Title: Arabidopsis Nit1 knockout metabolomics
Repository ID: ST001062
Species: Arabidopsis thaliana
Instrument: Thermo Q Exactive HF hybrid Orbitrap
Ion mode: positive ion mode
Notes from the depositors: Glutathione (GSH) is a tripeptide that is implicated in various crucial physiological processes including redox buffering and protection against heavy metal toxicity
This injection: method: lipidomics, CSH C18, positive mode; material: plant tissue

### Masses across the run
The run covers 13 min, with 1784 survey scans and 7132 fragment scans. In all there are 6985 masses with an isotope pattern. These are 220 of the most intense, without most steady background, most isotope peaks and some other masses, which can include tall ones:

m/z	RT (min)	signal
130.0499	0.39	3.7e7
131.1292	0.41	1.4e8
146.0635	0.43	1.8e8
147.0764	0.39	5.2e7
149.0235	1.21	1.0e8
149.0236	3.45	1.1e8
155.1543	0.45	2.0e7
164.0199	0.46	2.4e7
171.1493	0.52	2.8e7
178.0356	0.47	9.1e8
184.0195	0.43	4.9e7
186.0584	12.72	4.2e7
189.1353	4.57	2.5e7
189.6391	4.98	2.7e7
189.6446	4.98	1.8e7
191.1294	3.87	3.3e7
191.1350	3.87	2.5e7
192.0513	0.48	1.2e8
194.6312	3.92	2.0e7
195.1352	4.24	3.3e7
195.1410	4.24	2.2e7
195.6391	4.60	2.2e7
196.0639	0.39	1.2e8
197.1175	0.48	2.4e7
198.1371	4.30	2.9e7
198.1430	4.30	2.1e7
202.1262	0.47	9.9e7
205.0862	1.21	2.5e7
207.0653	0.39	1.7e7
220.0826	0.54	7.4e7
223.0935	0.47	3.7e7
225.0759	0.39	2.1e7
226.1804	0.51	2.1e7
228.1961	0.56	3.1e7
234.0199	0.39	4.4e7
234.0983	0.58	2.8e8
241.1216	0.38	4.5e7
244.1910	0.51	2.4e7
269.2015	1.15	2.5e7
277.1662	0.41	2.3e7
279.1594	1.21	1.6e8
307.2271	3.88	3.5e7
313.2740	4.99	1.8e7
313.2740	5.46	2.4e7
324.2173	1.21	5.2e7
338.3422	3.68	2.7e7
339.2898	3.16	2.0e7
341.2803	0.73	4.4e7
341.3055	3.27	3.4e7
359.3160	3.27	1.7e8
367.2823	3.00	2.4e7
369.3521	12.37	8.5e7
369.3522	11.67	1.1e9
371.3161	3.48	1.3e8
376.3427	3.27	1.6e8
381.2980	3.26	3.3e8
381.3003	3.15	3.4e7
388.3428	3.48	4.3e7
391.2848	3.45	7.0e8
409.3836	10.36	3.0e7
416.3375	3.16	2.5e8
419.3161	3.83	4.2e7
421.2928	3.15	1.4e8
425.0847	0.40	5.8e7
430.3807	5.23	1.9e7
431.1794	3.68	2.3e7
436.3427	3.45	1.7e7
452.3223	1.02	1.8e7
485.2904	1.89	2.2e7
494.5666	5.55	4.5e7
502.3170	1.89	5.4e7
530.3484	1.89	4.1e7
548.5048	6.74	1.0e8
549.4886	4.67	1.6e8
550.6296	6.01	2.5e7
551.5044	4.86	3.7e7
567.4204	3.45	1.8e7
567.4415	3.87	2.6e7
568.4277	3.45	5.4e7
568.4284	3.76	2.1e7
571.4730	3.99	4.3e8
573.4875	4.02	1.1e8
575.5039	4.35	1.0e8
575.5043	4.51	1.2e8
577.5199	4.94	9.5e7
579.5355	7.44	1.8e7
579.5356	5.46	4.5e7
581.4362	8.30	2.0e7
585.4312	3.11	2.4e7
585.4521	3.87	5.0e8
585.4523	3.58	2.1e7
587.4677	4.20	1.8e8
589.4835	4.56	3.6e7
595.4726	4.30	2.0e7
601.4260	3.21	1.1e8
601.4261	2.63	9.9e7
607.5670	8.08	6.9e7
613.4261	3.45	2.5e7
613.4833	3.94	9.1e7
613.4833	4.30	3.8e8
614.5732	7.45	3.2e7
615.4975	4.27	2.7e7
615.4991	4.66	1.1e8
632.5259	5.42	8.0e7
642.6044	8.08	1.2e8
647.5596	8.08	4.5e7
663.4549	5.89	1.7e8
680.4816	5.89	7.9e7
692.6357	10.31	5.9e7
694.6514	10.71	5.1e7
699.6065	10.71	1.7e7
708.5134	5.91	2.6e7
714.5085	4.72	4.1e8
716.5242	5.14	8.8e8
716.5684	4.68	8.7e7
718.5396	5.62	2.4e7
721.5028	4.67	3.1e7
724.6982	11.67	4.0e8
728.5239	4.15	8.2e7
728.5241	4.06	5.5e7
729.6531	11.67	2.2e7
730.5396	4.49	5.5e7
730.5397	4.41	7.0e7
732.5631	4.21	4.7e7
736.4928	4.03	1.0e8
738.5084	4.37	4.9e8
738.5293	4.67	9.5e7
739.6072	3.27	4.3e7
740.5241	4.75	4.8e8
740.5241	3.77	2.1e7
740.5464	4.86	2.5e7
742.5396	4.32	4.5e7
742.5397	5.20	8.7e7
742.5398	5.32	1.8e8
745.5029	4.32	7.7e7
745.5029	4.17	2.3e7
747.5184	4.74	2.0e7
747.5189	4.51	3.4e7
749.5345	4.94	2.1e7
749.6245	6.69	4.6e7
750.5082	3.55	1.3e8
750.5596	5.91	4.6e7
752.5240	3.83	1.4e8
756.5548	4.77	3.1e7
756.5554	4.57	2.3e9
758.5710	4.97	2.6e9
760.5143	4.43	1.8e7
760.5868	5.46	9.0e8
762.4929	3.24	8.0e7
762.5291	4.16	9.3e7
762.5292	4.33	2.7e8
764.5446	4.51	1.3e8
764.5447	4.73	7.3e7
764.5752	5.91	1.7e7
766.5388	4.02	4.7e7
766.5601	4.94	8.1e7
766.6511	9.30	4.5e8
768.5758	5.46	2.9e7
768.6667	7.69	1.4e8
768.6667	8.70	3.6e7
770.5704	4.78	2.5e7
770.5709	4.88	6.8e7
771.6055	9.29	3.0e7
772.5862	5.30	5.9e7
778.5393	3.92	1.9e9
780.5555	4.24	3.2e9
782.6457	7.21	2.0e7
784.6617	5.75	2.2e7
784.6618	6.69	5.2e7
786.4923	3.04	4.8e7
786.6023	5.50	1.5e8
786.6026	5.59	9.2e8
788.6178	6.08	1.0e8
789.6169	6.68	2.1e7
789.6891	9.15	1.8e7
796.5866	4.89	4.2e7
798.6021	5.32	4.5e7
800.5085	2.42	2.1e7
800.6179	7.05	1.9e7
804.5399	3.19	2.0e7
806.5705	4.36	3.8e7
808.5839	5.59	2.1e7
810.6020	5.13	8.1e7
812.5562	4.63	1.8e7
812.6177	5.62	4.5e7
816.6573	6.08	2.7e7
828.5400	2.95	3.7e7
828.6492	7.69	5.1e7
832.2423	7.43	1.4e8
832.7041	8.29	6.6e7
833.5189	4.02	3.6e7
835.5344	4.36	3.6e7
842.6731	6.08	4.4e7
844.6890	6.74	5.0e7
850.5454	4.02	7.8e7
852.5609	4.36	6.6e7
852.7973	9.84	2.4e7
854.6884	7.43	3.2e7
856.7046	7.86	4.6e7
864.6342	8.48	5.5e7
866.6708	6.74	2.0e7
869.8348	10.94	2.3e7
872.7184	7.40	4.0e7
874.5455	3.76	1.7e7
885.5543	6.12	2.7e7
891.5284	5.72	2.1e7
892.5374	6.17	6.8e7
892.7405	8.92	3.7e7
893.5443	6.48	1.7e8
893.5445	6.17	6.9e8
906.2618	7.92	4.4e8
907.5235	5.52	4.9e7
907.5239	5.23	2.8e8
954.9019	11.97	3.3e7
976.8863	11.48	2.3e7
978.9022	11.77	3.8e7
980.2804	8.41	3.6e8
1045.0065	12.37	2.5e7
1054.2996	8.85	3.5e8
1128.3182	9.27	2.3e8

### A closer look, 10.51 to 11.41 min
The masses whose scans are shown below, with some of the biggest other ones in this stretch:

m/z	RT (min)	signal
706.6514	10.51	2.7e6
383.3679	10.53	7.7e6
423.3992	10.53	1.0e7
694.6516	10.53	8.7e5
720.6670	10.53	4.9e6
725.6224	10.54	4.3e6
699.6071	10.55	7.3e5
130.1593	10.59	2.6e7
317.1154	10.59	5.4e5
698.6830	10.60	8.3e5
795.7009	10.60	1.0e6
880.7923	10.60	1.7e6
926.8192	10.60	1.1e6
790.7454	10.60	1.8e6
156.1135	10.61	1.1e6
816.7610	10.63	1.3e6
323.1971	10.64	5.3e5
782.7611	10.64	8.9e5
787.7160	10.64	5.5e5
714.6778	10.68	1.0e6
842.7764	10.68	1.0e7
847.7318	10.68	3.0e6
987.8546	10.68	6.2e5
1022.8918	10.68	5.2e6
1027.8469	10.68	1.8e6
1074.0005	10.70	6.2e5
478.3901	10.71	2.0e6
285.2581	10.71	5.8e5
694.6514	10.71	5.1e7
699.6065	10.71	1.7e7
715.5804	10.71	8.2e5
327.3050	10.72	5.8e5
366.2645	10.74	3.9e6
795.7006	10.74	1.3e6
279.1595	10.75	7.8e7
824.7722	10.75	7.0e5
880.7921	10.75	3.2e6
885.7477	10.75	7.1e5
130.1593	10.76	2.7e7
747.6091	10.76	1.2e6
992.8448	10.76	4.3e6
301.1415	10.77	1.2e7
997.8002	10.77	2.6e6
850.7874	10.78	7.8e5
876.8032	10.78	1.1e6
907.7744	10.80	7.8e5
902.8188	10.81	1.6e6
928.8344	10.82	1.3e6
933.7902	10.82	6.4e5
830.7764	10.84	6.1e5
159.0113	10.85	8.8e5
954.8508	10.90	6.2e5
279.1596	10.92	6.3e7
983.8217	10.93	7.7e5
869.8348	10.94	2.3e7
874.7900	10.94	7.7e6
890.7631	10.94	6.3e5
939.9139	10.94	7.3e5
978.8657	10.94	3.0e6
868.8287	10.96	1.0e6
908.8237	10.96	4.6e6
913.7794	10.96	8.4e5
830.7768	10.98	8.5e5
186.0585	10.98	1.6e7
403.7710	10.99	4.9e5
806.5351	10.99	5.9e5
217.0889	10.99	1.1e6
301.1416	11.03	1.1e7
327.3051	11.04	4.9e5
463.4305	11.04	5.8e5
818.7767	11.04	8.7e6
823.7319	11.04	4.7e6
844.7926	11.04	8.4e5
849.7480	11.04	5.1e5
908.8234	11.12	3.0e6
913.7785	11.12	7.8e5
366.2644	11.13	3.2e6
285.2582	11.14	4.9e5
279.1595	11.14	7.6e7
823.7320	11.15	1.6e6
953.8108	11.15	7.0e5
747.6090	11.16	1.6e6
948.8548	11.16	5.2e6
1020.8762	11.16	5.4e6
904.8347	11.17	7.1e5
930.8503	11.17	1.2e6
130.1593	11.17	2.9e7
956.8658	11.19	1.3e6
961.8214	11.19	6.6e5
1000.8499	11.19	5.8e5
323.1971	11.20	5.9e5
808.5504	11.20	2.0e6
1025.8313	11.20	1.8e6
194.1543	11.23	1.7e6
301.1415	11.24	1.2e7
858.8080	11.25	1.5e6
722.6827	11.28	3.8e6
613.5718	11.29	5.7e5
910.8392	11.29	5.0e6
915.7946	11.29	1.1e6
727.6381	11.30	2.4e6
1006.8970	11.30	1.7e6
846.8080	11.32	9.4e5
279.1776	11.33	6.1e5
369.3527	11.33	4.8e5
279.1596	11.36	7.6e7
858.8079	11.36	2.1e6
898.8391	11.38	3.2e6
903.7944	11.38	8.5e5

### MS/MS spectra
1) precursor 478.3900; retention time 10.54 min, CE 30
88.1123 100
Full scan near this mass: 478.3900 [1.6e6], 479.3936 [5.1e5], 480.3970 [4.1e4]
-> Ion formula C29H52NO4+; adduct and structure open. Confidence 0.91. Likely class: Steroids and steroid derivatives.
Annotated peaks: 88.1123 C5H14N+

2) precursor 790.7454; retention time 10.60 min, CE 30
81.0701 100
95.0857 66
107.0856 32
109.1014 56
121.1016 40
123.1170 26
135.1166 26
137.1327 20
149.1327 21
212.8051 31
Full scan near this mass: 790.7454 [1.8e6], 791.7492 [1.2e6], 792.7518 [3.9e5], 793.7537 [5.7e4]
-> Best ion formula, uncertain: C54H96NO2+. Confidence 0.59.
Annotated peaks: 149.1327 C11H17+; 137.1327 C10H17+; 135.1166 C10H15+; 123.1170 C9H15+; 121.1016 C9H13+; 109.1014 C8H13+; 107.0856 C8H11+; 95.0857 C7H11+; 81.0701 C6H9+

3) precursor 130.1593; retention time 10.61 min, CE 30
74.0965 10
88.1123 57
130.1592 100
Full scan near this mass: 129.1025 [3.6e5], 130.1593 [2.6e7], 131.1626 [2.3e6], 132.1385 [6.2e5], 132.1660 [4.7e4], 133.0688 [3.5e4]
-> Ion formula C8H20N+; adduct and structure open. Confidence 1.00. Likely class: Organonitrogen compounds.
Annotated peaks: 130.1592 C8H20N+ (precursor); 88.1123 C5H14N+; 74.0965 C4H12N+

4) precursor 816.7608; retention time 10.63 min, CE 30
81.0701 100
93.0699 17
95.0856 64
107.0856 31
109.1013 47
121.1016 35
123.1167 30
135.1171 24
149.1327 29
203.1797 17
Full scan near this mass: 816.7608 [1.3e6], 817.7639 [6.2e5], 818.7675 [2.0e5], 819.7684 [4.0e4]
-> Low-mass fragments fit 149.1327 C11H17+, 135.1171 C10H15+, 123.1167 C9H15+, 121.1016 C9H13+, 109.1013 C8H13+, 107.0856 C8H11+, 95.0856 C7H11+, 93.0699 C7H9+, 81.0701 C6H9+.

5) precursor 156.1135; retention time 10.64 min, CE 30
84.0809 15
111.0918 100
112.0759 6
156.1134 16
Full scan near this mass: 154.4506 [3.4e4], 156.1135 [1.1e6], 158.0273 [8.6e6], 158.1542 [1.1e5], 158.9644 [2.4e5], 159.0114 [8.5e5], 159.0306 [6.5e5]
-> Likely formula C7H13N3O ([M+H]+, ion C7H14N3O+). Confidence 0.71. Likely class: Carboxylic acids and derivatives.
Annotated peaks: 156.1134 C7H14N3O+ (precursor); 112.0759 C6H10NO+; 111.0918 C6H11N2+; 84.0809 C5H10N+

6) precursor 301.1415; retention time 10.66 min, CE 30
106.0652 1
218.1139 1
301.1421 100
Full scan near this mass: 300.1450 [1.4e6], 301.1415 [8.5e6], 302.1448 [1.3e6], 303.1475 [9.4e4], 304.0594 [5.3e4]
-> Best ion formula, uncertain: C16H22NaO4+. A better scan would help confirm this.

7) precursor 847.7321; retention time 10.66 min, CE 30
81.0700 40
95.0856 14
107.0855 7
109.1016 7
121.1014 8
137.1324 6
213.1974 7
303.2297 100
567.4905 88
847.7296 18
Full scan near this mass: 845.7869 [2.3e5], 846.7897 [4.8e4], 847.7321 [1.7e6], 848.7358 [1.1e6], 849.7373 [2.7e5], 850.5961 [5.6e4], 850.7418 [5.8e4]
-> Low-mass fragments fit 137.1324 C10H17+, 121.1014 C9H13+, 109.1016 C8H13+, 107.0855 C8H11+, 95.0856 C7H11+, 81.0700 C6H9+.

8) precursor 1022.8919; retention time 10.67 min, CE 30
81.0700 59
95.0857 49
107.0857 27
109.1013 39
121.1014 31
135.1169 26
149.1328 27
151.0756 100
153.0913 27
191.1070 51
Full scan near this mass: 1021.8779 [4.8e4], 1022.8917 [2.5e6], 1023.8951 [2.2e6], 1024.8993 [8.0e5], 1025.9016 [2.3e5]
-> Low-mass fragments fit 153.0913 C9H13O2+, 151.0756 C9H11O2+, 149.1328 C11H17+, 135.1169 C10H15+, 121.1014 C9H13+, 109.1013 C8H13+, 107.0857 C8H11+, 95.0857 C7H11+, 81.0700 C6H9+.

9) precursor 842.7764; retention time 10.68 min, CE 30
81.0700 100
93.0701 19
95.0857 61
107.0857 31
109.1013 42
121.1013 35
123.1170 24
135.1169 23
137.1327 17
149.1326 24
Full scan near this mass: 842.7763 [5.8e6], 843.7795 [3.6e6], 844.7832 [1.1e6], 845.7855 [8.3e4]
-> Best ion formula, uncertain: C58H100NO2+. Confidence 0.58.
Annotated peaks: 149.1326 C11H17+; 137.1327 C10H17+; 135.1169 C10H15+; 123.1170 C9H15+; 121.1013 C9H13+; 109.1013 C8H13+; 107.0857 C8H11+; 95.0857 C7H11+; 93.0701 C7H9+; 81.0700 C6H9+

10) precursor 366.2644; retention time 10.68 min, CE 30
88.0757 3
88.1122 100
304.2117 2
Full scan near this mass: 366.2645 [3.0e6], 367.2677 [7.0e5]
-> Best ion formula, uncertain: C21H36NO4+. Confidence 0.68.
Annotated peaks: 88.1122 C5H14N+

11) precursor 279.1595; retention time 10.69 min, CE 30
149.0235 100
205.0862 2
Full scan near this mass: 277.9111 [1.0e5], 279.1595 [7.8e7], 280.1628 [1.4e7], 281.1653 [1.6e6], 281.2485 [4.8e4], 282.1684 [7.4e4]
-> Tentatively Dibutyl phthalate, CCCCOC(=O)c1ccccc1C(=O)OCCCC or a related isomer (C16H22O4, [M+H]+). Confidence 0.52.
Annotated peaks: 149.0235 C8H5O3+
Candidates for C16H22O4 [M+H]+, with the chance of each: Dibutyl phthalate, CCCCOC(=O)c1ccccc1C(=O)OCCCC (0.47); Diisobutyl phthalate, CC(C)COC(=O)c1ccccc1C(=O)OCC(C)C (0.05); Octyl hydrogen phthalate, CCCCCCCCOC(=O)c1ccccc1C(=O)O (0.05); not listed (0.43)

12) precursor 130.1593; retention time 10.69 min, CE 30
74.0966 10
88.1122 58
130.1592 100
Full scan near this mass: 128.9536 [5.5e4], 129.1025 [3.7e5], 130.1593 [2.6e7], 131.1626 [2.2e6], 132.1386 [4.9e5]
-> Ion formula C8H20N+; adduct and structure open. Confidence 1.00.
Annotated peaks: 130.1592 C8H20N+ (precursor); 88.1122 C5H14N+; 74.0966 C4H12N+

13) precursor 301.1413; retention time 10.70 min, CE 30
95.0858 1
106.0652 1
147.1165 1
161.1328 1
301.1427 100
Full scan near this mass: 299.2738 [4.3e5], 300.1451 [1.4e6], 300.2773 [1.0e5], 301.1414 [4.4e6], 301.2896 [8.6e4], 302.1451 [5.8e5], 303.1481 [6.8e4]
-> Best ion formula, uncertain: C16H22NaO4+. A better scan would help confirm this. Confidence 0.90.
Annotated peaks: 301.1427 C16H22NaO4+ (precursor); 161.1328 C12H17+; 147.1165 C11H15+; 95.0858 C7H11+
Candidates for C16H22O4 [M+Na]+, with the chance of each: Dibutyl phthalate, CCCCOC(=O)c1ccccc1C(=O)OCCCC (0.33); ditert-butyl benzene-1,4-dicarboxylate, CC(C)(C)OC(=O)c1ccc(C(=O)OC(C)(C)C)cc1 (0.03); not listed (0.64)

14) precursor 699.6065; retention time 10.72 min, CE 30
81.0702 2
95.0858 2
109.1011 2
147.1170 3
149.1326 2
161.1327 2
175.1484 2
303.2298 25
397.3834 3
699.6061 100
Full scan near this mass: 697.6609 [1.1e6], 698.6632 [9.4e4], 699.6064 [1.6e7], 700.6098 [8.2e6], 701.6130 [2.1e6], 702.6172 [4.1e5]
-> Likely SE 29:1/18:2, CCCCCC=CCC=CCCCCCCCC(=O)OC1CCC2(C)C(=CCC3C2CCC2(C)C(C(C)CCC(CC)C(C)C)CCC32)C1 or a close isomer (C47H80O2, [M+Na]+). Confidence 0.80. Likely class: Steroids and steroid derivatives.
Annotated peaks: 699.6061 C47H80NaO2+ (precursor); 397.3834 C29H49+; 303.2298 C18H32NaO2+; 175.1484 C13H19+; 161.1327 C12H17+; 149.1326 C11H17+; 147.1170 C11H15+; 109.1011 C8H13+; 95.0858 C7H11+; 81.0702 C6H9+

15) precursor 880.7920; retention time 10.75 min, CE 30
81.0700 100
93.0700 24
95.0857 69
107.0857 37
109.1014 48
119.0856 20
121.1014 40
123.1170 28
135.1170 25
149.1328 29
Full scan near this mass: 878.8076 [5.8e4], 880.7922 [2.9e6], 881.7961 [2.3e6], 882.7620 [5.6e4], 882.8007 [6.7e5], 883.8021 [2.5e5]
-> Low-mass fragments fit 149.1328 C11H17+, 135.1170 C10H15+, 123.1170 C9H15+, 121.1014 C9H13+, 119.0856 C9H11+, 109.1014 C8H13+, 107.0857 C8H11+, 95.0857 C7H11+, 93.0700 C7H9+, 81.0700 C6H9+.

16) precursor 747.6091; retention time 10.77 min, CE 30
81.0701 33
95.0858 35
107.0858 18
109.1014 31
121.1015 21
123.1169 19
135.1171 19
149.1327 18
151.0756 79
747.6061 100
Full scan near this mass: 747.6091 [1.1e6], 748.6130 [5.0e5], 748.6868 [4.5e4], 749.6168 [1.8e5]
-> Candidate ion formulas, none certain: C53H79O2+ 0.79. If right, neutral C53H78O2, [M+H]+. Under C53H79O2+: assigned ions: 151.0756 C9H11O2+, 149.1327 C11H17+, 135.1171 C10H15+, 123.1169 C9H15+, 121.1015 C9H13+, 109.1014 C8H13+, 107.0858 C8H11+, 95.0858 C7H11+, 81.0701 C6H9+.

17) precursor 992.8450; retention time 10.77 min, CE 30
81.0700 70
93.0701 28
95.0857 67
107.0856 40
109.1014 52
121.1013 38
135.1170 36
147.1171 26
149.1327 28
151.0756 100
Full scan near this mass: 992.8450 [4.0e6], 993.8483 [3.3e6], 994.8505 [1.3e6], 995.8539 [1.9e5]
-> Low-mass fragments fit 151.0756 C9H11O2+, 149.1327 C11H17+, 147.1171 C11H15+, 135.1170 C10H15+, 121.1013 C9H13+, 109.1014 C8H13+, 107.0856 C8H11+, 95.0857 C7H11+, 93.0701 C7H9+, 81.0700 C6H9+.

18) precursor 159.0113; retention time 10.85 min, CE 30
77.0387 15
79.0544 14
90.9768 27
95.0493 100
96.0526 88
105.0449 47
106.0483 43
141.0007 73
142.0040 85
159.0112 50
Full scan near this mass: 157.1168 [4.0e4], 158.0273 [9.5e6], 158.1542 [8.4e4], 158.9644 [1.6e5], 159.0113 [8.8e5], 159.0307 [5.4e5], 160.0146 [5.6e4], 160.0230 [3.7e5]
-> Benzenesulfonic acid, O=S(=O)(O)c1ccccc1; C6H6O3S, [M+H]+. No standard was run. Much of the strong signal is not assigned to this ion.

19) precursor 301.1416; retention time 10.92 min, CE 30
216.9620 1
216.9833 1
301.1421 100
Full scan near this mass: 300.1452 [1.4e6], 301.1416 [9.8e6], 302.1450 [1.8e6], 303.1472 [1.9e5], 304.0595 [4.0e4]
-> Best ion formula, uncertain: C16H22NaO4+. A better scan would help confirm this.

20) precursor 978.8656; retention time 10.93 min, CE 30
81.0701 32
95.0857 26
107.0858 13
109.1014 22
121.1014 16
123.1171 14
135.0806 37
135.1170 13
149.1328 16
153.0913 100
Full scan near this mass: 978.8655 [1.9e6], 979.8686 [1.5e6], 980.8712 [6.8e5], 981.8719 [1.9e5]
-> Low-mass fragments fit 153.0913 C9H13O2+, 149.1328 C11H17+, 135.1170 C10H15+, 135.0806 C9H11O+, 123.1171 C9H15+, 121.1014 C9H13+, 109.1014 C8H13+, 107.0858 C8H11+, 95.0857 C7H11+, 81.0701 C6H9+.

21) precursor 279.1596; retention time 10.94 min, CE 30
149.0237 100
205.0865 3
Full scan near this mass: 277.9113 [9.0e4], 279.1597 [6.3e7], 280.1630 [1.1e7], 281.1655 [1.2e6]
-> Tentatively Dibutyl phthalate, CCCCOC(=O)c1ccccc1C(=O)OCCCC or a related isomer (C16H22O4, [M+H]+). Confidence 0.61.
Annotated peaks: 149.0237 C8H5O3+
Candidates for C16H22O4 [M+H]+, with the chance of each: Dibutyl phthalate, CCCCOC(=O)c1ccccc1C(=O)OCCCC (0.47); Diisobutyl phthalate, CC(C)COC(=O)c1ccccc1C(=O)OCC(C)C (0.05); Octyl hydrogen phthalate, CCCCCCCCOC(=O)c1ccccc1C(=O)O (0.04); not listed (0.44)

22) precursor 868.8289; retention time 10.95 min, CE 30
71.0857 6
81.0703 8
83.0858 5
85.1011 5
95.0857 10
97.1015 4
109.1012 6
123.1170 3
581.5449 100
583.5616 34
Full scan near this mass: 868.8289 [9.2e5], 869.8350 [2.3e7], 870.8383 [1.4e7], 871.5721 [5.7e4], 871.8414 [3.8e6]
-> Low-mass fragments fit 109.1012 C8H13+, 95.0857 C7H11+, 83.0858 C6H11+, 81.0703 C6H9+, 71.0857 C5H11+.

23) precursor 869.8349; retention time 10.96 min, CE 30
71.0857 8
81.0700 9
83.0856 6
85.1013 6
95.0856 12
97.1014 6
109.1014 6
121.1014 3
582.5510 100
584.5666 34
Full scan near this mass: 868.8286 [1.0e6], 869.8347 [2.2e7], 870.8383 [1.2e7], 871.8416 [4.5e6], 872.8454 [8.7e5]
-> Low-mass fragments fit 109.1014 C8H13+, 97.1014 C7H13+, 95.0856 C7H11+, 85.1013 C6H13+, 83.0856 C6H11+, 81.0700 C6H9+, 71.0857 C5H11+.

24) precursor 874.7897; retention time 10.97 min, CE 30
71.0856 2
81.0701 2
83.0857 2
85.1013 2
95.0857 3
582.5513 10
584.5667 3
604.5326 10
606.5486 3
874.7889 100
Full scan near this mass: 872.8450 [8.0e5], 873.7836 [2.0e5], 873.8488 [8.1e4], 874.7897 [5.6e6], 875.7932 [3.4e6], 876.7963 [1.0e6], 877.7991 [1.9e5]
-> Low-mass fragments fit 95.0857 C7H11+, 85.1013 C6H13+, 83.0857 C6H11+, 81.0701 C6H9+, 71.0856 C5H11+.

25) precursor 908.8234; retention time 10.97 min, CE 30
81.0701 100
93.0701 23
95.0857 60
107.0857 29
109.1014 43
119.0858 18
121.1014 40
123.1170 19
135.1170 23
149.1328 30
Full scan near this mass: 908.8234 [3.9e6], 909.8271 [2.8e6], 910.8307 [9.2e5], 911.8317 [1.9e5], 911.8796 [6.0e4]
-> Likely formula C63H102O2 ([M+NH4]+, ion C63H106NO2+). Confidence 0.72.
Annotated peaks: 149.1328 C11H17+; 135.1170 C10H15+; 123.1170 C9H15+; 121.1014 C9H13+; 119.0858 C9H11+; 109.1014 C8H13+; 107.0857 C8H11+; 95.0857 C7H11+; 93.0701 C7H9+; 81.0701 C6H9+
Candidates for C63H102O2 [M+NH4]+, with the chance of each: CCC=CCC=CCC=CCCCCCCCC(=O)OCC=C(C)CCC=C(C)CCC=C(C)CCC=C(C)CCC=C(C)CCC=C(C)CCC=C(C)CCC=C(C)CCC=C(C)C (0.10); not listed (0.90)

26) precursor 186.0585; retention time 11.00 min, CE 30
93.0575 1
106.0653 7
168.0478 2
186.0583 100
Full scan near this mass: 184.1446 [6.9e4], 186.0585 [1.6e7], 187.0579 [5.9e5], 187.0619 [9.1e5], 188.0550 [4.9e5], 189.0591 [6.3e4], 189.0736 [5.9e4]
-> Best ion formula, uncertain: C8H12NO2S+. The call may need more than this one scan. Confidence 0.81.
Annotated peaks: 186.0583 C8H12NO2S+ (precursor); 168.0478 C8H10NOS+; 106.0653 C7H8N+; 93.0575 C6H7N+•

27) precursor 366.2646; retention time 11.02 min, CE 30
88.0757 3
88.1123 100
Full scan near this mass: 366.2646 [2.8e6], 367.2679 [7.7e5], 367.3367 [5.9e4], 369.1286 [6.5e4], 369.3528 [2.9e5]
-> Best ion formula, uncertain: C21H36NO4+. Confidence 0.51.
Annotated peaks: 88.1123 C5H14N+

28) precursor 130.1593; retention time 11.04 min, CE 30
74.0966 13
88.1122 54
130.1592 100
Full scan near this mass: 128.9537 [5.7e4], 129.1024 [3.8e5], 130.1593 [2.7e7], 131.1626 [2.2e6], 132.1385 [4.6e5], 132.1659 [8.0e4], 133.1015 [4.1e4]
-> Ion formula C8H20N+; adduct and structure open. Confidence 1.00. Likely class: Organonitrogen compounds.
Annotated peaks: 130.1592 C8H20N+ (precursor); 88.1122 C5H14N+; 74.0966 C4H12N+

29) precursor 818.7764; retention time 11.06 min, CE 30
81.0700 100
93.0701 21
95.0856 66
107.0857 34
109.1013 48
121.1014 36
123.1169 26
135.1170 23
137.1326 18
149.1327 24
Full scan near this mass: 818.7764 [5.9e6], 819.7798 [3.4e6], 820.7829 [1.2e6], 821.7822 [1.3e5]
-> Low-mass fragments fit 149.1327 C11H17+, 137.1326 C10H17+, 135.1170 C10H15+, 123.1169 C9H15+, 121.1014 C9H13+, 109.1013 C8H13+, 107.0857 C8H11+, 95.0856 C7H11+, 93.0701 C7H9+, 81.0700 C6H9+.

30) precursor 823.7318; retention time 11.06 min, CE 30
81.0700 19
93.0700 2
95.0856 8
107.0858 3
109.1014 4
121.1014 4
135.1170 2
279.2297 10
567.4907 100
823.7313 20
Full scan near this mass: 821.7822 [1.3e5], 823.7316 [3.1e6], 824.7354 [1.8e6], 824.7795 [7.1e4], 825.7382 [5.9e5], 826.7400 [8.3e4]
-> Low-mass fragments fit 95.0856 C7H11+, 81.0700 C6H9+.

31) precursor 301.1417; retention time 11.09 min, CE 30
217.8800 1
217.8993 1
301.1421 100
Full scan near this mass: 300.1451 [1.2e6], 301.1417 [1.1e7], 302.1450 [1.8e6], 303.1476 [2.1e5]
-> Best ion formula, uncertain: C16H22NaO4+. A better scan would help confirm this.

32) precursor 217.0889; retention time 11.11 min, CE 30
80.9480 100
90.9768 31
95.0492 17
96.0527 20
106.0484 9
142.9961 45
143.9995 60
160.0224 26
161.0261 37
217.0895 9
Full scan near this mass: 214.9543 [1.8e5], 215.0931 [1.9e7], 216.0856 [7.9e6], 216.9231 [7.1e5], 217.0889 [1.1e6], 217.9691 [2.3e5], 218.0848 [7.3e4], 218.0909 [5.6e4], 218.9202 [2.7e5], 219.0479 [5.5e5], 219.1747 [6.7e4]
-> Mass differences fit C4H8 to 161.0261. Low-mass fragments fit 95.0492 C6H7O+.

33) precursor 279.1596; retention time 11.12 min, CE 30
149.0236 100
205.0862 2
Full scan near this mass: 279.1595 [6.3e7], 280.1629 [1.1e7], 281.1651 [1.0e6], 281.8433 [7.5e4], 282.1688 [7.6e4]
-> Tentatively Dibutyl phthalate, CCCCOC(=O)c1ccccc1C(=O)OCCCC or a related isomer (C16H22O4, [M+H]+). Confidence 0.61. Likely class: Benzene and substituted derivatives.
Annotated peaks: 149.0236 C8H5O3+
Candidates for C16H22O4 [M+H]+, with the chance of each: Dibutyl phthalate, CCCCOC(=O)c1ccccc1C(=O)OCCCC (0.47); Diisobutyl phthalate, CC(C)COC(=O)c1ccccc1C(=O)OCC(C)C (0.06); Octyl hydrogen phthalate, CCCCCCCCOC(=O)c1ccccc1C(=O)O (0.05); not listed (0.42)

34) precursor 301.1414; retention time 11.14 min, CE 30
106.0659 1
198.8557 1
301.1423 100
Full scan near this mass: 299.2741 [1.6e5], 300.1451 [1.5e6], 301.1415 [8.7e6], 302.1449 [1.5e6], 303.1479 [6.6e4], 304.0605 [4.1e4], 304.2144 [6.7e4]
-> Best ion formula, uncertain: C16H22NaO4+. A better scan would help confirm this.

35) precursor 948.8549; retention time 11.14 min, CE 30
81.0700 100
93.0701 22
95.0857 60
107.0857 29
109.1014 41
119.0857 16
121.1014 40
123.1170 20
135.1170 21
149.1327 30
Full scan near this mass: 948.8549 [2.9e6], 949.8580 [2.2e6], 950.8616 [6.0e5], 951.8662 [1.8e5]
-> Low-mass fragments fit 149.1327 C11H17+, 135.1170 C10H15+, 123.1170 C9H15+, 121.1014 C9H13+, 119.0857 C9H11+, 109.1014 C8H13+, 107.0857 C8H11+, 95.0857 C7H11+, 93.0701 C7H9+, 81.0700 C6H9+.

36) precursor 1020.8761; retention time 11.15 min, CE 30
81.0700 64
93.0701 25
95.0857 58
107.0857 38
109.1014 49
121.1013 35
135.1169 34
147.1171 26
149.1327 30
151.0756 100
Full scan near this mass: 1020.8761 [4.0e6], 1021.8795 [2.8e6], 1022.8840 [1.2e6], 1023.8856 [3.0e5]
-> Low-mass fragments fit 151.0756 C9H11O2+, 149.1327 C11H17+, 147.1171 C11H15+, 135.1169 C10H15+, 121.1013 C9H13+, 109.1014 C8H13+, 107.0857 C8H11+, 95.0857 C7H11+, 93.0701 C7H9+, 81.0700 C6H9+.

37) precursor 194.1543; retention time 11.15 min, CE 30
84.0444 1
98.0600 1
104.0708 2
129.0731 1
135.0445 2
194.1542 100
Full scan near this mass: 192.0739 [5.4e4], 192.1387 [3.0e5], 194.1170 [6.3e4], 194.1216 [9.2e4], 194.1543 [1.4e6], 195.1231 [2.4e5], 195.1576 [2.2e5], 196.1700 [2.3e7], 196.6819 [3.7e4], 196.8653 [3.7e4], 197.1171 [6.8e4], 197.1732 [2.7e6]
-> Best ion formula, uncertain: C12H20NO+. The call may need more than this one scan.

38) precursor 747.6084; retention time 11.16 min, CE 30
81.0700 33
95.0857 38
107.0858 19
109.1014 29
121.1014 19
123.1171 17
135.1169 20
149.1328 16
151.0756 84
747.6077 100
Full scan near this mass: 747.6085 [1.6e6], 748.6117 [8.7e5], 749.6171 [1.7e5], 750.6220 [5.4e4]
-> Candidate ion formulas, none certain: C53H79O2+ 0.81. If right, neutral C53H78O2, [M+H]+. Under C53H79O2+: fragment formulas: 151.0756 C9H11O2+, 149.1328 C11H17+, 135.1169 C10H15+, 123.1171 C9H15+, 121.1014 C9H13+, 109.1014 C8H13+, 107.0858 C8H11+, 95.0857 C7H11+, 81.0700 C6H9+.

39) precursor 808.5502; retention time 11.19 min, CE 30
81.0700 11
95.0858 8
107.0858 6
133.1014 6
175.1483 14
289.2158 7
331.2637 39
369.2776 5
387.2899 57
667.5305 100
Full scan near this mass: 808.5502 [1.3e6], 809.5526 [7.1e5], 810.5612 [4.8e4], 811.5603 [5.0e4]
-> Best ion formula, uncertain: C45H79NO9P+. Confidence 0.88. Likely class: Glycerophospholipids.
Annotated peaks: 667.5305 C43H71O5+; 387.2899 C25H39O3+; 369.2776 C18H42O5P+; 331.2637 C22H35O2+; 289.2158 C19H29O2+; 175.1483 C13H19+; 133.1014 C10H13+; 107.0858 C8H11+; 95.0858 C7H11+; 81.0700 C6H9+

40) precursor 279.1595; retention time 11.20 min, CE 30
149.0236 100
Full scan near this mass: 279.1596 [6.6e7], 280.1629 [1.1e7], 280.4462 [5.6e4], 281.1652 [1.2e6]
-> Tentatively Dibutyl phthalate, CCCCOC(=O)c1ccccc1C(=O)OCCCC or a related isomer (C16H22O4, [M+H]+). Confidence 0.61. Likely class: Benzene and substituted derivatives.
Annotated peaks: 149.0236 C8H5O3+
Candidates for C16H22O4 [M+H]+, with the chance of each: Dibutyl phthalate, CCCCOC(=O)c1ccccc1C(=O)OCCCC (0.47); Diisobutyl phthalate, CC(C)COC(=O)c1ccccc1C(=O)OCC(C)C (0.04); Octyl hydrogen phthalate, CCCCCCCCOC(=O)c1ccccc1C(=O)O (0.04); not listed (0.45)

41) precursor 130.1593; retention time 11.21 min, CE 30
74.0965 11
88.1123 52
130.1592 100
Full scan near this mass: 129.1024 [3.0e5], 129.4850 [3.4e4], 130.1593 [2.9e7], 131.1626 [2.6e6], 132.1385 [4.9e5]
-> Ion formula C8H20N+; adduct and structure open. Confidence 1.00.
Annotated peaks: 130.1592 C8H20N+ (precursor); 88.1123 C5H14N+; 74.0965 C4H12N+

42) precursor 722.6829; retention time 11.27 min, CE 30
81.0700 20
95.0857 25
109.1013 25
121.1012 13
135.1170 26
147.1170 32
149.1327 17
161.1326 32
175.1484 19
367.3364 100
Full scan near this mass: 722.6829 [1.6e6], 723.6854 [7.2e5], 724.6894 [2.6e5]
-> Tentatively the lipid CE 22:2 (C49H84O2, [M+NH4]+). Confidence 0.96.
Annotated peaks: 367.3364 C27H43+; 175.1484 C13H19+; 161.1326 C12H17+; 149.1327 C11H17+; 147.1170 C11H15+; 135.1170 C10H15+; 121.1012 C9H13+; 109.1013 C8H13+; 95.0857 C7H11+; 81.0700 C6H9+

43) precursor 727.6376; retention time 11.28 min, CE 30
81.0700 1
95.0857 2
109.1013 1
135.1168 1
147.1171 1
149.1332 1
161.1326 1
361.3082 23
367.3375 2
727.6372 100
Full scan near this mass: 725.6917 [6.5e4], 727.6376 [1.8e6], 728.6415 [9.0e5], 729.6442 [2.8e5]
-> Elutes with scan 42, and the two masses fit one molecule, C49H84O2, as [M+NH4]+ there and [M+Na]+ here. Likely SE 27:2/22:1, CCCCCCCCC=CCCCCCCCCCCCC(=O)OC1CCC2(C)C(=CCC3C2CCC2(C)C(C(C)CCC=C(C)C)CCC32)C1 or a close isomer (C49H84O2, [M+Na]+). Confidence 0.77.
Annotated peaks: 727.6372 C49H84NaO2+ (precursor); 367.3375 C27H43+; 361.3082 C22H42NaO2+; 161.1326 C12H17+; 149.1332 C11H17+; 147.1171 C11H15+; 135.1168 C10H15+; 109.1013 C8H13+; 95.0857 C7H11+; 81.0700 C6H9+

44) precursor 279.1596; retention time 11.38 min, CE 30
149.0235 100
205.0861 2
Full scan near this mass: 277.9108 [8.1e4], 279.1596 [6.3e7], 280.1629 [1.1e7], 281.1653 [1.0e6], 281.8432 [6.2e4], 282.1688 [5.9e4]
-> Tentatively Dibutyl phthalate, CCCCOC(=O)c1ccccc1C(=O)OCCCC or a related isomer (C16H22O4, [M+H]+). Confidence 0.63. Likely class: Benzene and substituted derivatives.
Annotated peaks: 149.0235 C8H5O3+
Candidates for C16H22O4 [M+H]+, with the chance of each: Dibutyl phthalate, CCCCOC(=O)c1ccccc1C(=O)OCCCC (0.48); Diisobutyl phthalate, CC(C)COC(=O)c1ccccc1C(=O)OCC(C)C (0.07); Octyl hydrogen phthalate, CCCCCCCCOC(=O)c1ccccc1C(=O)O (0.06); not listed (0.39)

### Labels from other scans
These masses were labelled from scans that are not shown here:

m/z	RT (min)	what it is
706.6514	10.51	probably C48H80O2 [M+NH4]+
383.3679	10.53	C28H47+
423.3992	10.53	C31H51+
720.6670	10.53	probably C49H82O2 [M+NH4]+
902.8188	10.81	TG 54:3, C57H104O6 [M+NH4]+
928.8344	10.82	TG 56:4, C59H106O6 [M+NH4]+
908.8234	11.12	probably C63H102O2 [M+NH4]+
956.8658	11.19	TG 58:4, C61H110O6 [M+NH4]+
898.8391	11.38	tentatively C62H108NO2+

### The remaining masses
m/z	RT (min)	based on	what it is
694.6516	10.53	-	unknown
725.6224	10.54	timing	probably [M+Na]+ of the molecule that gives 720.6670 (C49H82O2)
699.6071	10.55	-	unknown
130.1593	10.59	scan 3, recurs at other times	C8H20N+ (perhaps background, or a peak's tail)
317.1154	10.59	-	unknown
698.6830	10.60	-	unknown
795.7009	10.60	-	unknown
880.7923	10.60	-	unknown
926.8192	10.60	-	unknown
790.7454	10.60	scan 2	tentatively C54H96NO2+
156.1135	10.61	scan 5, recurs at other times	probably C7H13N3O [M+H]+ (perhaps background, or a peak's tail)
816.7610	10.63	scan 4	unknown
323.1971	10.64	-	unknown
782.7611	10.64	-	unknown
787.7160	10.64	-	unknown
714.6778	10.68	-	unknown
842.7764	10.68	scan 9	tentatively C58H100NO2+
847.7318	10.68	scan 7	unknown
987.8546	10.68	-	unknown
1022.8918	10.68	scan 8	unknown
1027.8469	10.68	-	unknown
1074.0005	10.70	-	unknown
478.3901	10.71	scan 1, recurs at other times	C29H52NO4+ (perhaps background, or a peak's tail)
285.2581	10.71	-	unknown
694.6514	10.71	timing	probably [M+NH4]+ of the molecule that gives 699.6065 (likely SE 29:1/18:2 or an isomer)
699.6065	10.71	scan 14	likely SE 29:1/18:2 or an isomer, C47H80O2 [M+Na]+
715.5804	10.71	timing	probably [M+K]+ of the molecule that gives 699.6065 (likely SE 29:1/18:2 or an isomer)
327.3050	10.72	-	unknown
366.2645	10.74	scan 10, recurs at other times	tentatively C21H36NO4+ (perhaps background, or a peak's tail)
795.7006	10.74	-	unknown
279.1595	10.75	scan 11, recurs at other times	tentatively Dibutyl phthalate or an isomer, C16H22O4 [M+H]+, usually a lab contaminant (perhaps background, or a peak's tail)
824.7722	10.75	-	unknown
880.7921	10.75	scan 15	unknown
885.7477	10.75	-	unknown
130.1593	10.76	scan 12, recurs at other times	C8H20N+ (perhaps background, or a peak's tail)
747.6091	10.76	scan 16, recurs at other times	unknown (perhaps background, or a peak's tail)
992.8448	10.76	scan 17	unknown
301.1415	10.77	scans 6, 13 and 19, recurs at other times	tentatively C16H22NaO4+ (perhaps background, or a peak's tail)
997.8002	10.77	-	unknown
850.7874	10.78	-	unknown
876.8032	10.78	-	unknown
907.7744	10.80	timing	probably [M+Na]+ of the molecule that gives 902.8188 (TG 54:3)
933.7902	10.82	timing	probably [M+Na]+ of the molecule that gives 928.8344 (TG 56:4)
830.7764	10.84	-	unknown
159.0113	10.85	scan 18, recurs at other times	likely Benzenesulfonic acid, C6H6O3S [M+H]+ (the spectrum may be mixed), usually a lab contaminant (perhaps background, or a peak's tail)
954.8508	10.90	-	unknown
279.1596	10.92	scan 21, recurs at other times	tentatively Dibutyl phthalate or an isomer, C16H22O4 [M+H]+, usually a lab contaminant (perhaps background, or a peak's tail)
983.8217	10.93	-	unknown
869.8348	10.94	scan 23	unknown
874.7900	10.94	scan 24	unknown
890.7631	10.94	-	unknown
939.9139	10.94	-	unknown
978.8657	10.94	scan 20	unknown
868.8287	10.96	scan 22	unknown
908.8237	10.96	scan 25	probably C63H102O2 [M+NH4]+
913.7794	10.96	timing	probably [M+Na]+ of the molecule that gives 908.8237 (C63H102O2)
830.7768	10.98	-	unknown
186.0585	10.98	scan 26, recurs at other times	tentatively C8H12NO2S+ (perhaps background, or a peak's tail)
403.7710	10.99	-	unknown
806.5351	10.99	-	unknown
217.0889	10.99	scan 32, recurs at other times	unknown (perhaps background, or a peak's tail)
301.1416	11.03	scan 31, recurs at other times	tentatively C16H22NaO4+ (perhaps background, or a peak's tail)
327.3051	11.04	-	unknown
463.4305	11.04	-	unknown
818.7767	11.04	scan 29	unknown
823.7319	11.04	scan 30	unknown
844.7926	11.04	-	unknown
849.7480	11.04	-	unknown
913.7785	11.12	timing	probably [M+Na]+ of the molecule that gives 908.8234 (C63H102O2)
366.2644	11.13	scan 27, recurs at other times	tentatively C21H36NO4+ (perhaps background, or a peak's tail)
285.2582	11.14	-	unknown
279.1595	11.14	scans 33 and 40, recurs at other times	tentatively Dibutyl phthalate or an isomer, C16H22O4 [M+H]+, usually a lab contaminant (perhaps background, or a peak's tail)
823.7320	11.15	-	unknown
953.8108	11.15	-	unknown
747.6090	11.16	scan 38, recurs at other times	unknown (perhaps background, or a peak's tail)
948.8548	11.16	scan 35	unknown
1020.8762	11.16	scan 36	unknown
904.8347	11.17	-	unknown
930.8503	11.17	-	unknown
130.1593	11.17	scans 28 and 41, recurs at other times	C8H20N+ (perhaps background, or a peak's tail)
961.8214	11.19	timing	probably [M+Na]+ of the molecule that gives 956.8658 (TG 58:4)
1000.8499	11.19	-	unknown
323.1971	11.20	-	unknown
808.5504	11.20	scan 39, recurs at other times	tentatively C45H79NO9P+ (perhaps background, or a peak's tail)
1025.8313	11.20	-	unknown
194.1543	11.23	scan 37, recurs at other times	tentatively C12H20NO+ (perhaps background, or a peak's tail)
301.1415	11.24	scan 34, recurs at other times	tentatively C16H22NaO4+ (perhaps background, or a peak's tail)
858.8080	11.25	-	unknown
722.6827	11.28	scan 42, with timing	probably [M+NH4]+ of the molecule that gives 727.6381 (likely SE 27:2/22:1 or an isomer)
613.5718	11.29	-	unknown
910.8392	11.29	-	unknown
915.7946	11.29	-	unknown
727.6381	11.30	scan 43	likely SE 27:2/22:1 or an isomer, C49H84O2 [M+Na]+
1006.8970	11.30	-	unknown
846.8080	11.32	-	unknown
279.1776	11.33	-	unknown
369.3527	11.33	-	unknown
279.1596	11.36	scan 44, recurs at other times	tentatively Dibutyl phthalate or an isomer, C16H22O4 [M+H]+, usually a lab contaminant (perhaps background, or a peak's tail)
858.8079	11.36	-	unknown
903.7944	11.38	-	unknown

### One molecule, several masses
- At 10.53 min, 2 masses probably come from one molecule, C49H82O2: 720.6670 [M+NH4]+ and 725.6224 [M+Na]+.
- At 10.71 min, 3 masses probably come from one molecule, likely SE 29:1/18:2 or an isomer (C47H80O2): 699.6065 [M+Na]+, 694.6514 [M+NH4]+ and 715.5804 [M+K]+.
- At 10.81 min, 2 masses probably come from one molecule, TG 54:3 (C57H104O6): 902.8188 [M+NH4]+ and 907.7744 [M+Na]+.
- At 10.82 min, 2 masses probably come from one molecule, TG 56:4 (C59H106O6): 928.8344 [M+NH4]+ and 933.7902 [M+Na]+.
- At 10.96 min, 2 masses probably come from one molecule, C63H102O2: 908.8237 [M+NH4]+ and 913.7794 [M+Na]+.
- At 11.12 min, 2 masses probably come from one molecule, C63H102O2: 908.8234 [M+NH4]+ and 913.7785 [M+Na]+.
- At 11.19 min, 2 masses probably come from one molecule, TG 58:4 (C61H110O6): 956.8658 [M+NH4]+ and 961.8214 [M+Na]+.
- At 11.30 min, 2 masses probably come from one molecule, likely SE 27:2/22:1 or an isomer (C49H84O2): 727.6381 [M+Na]+ and 722.6827 [M+NH4]+.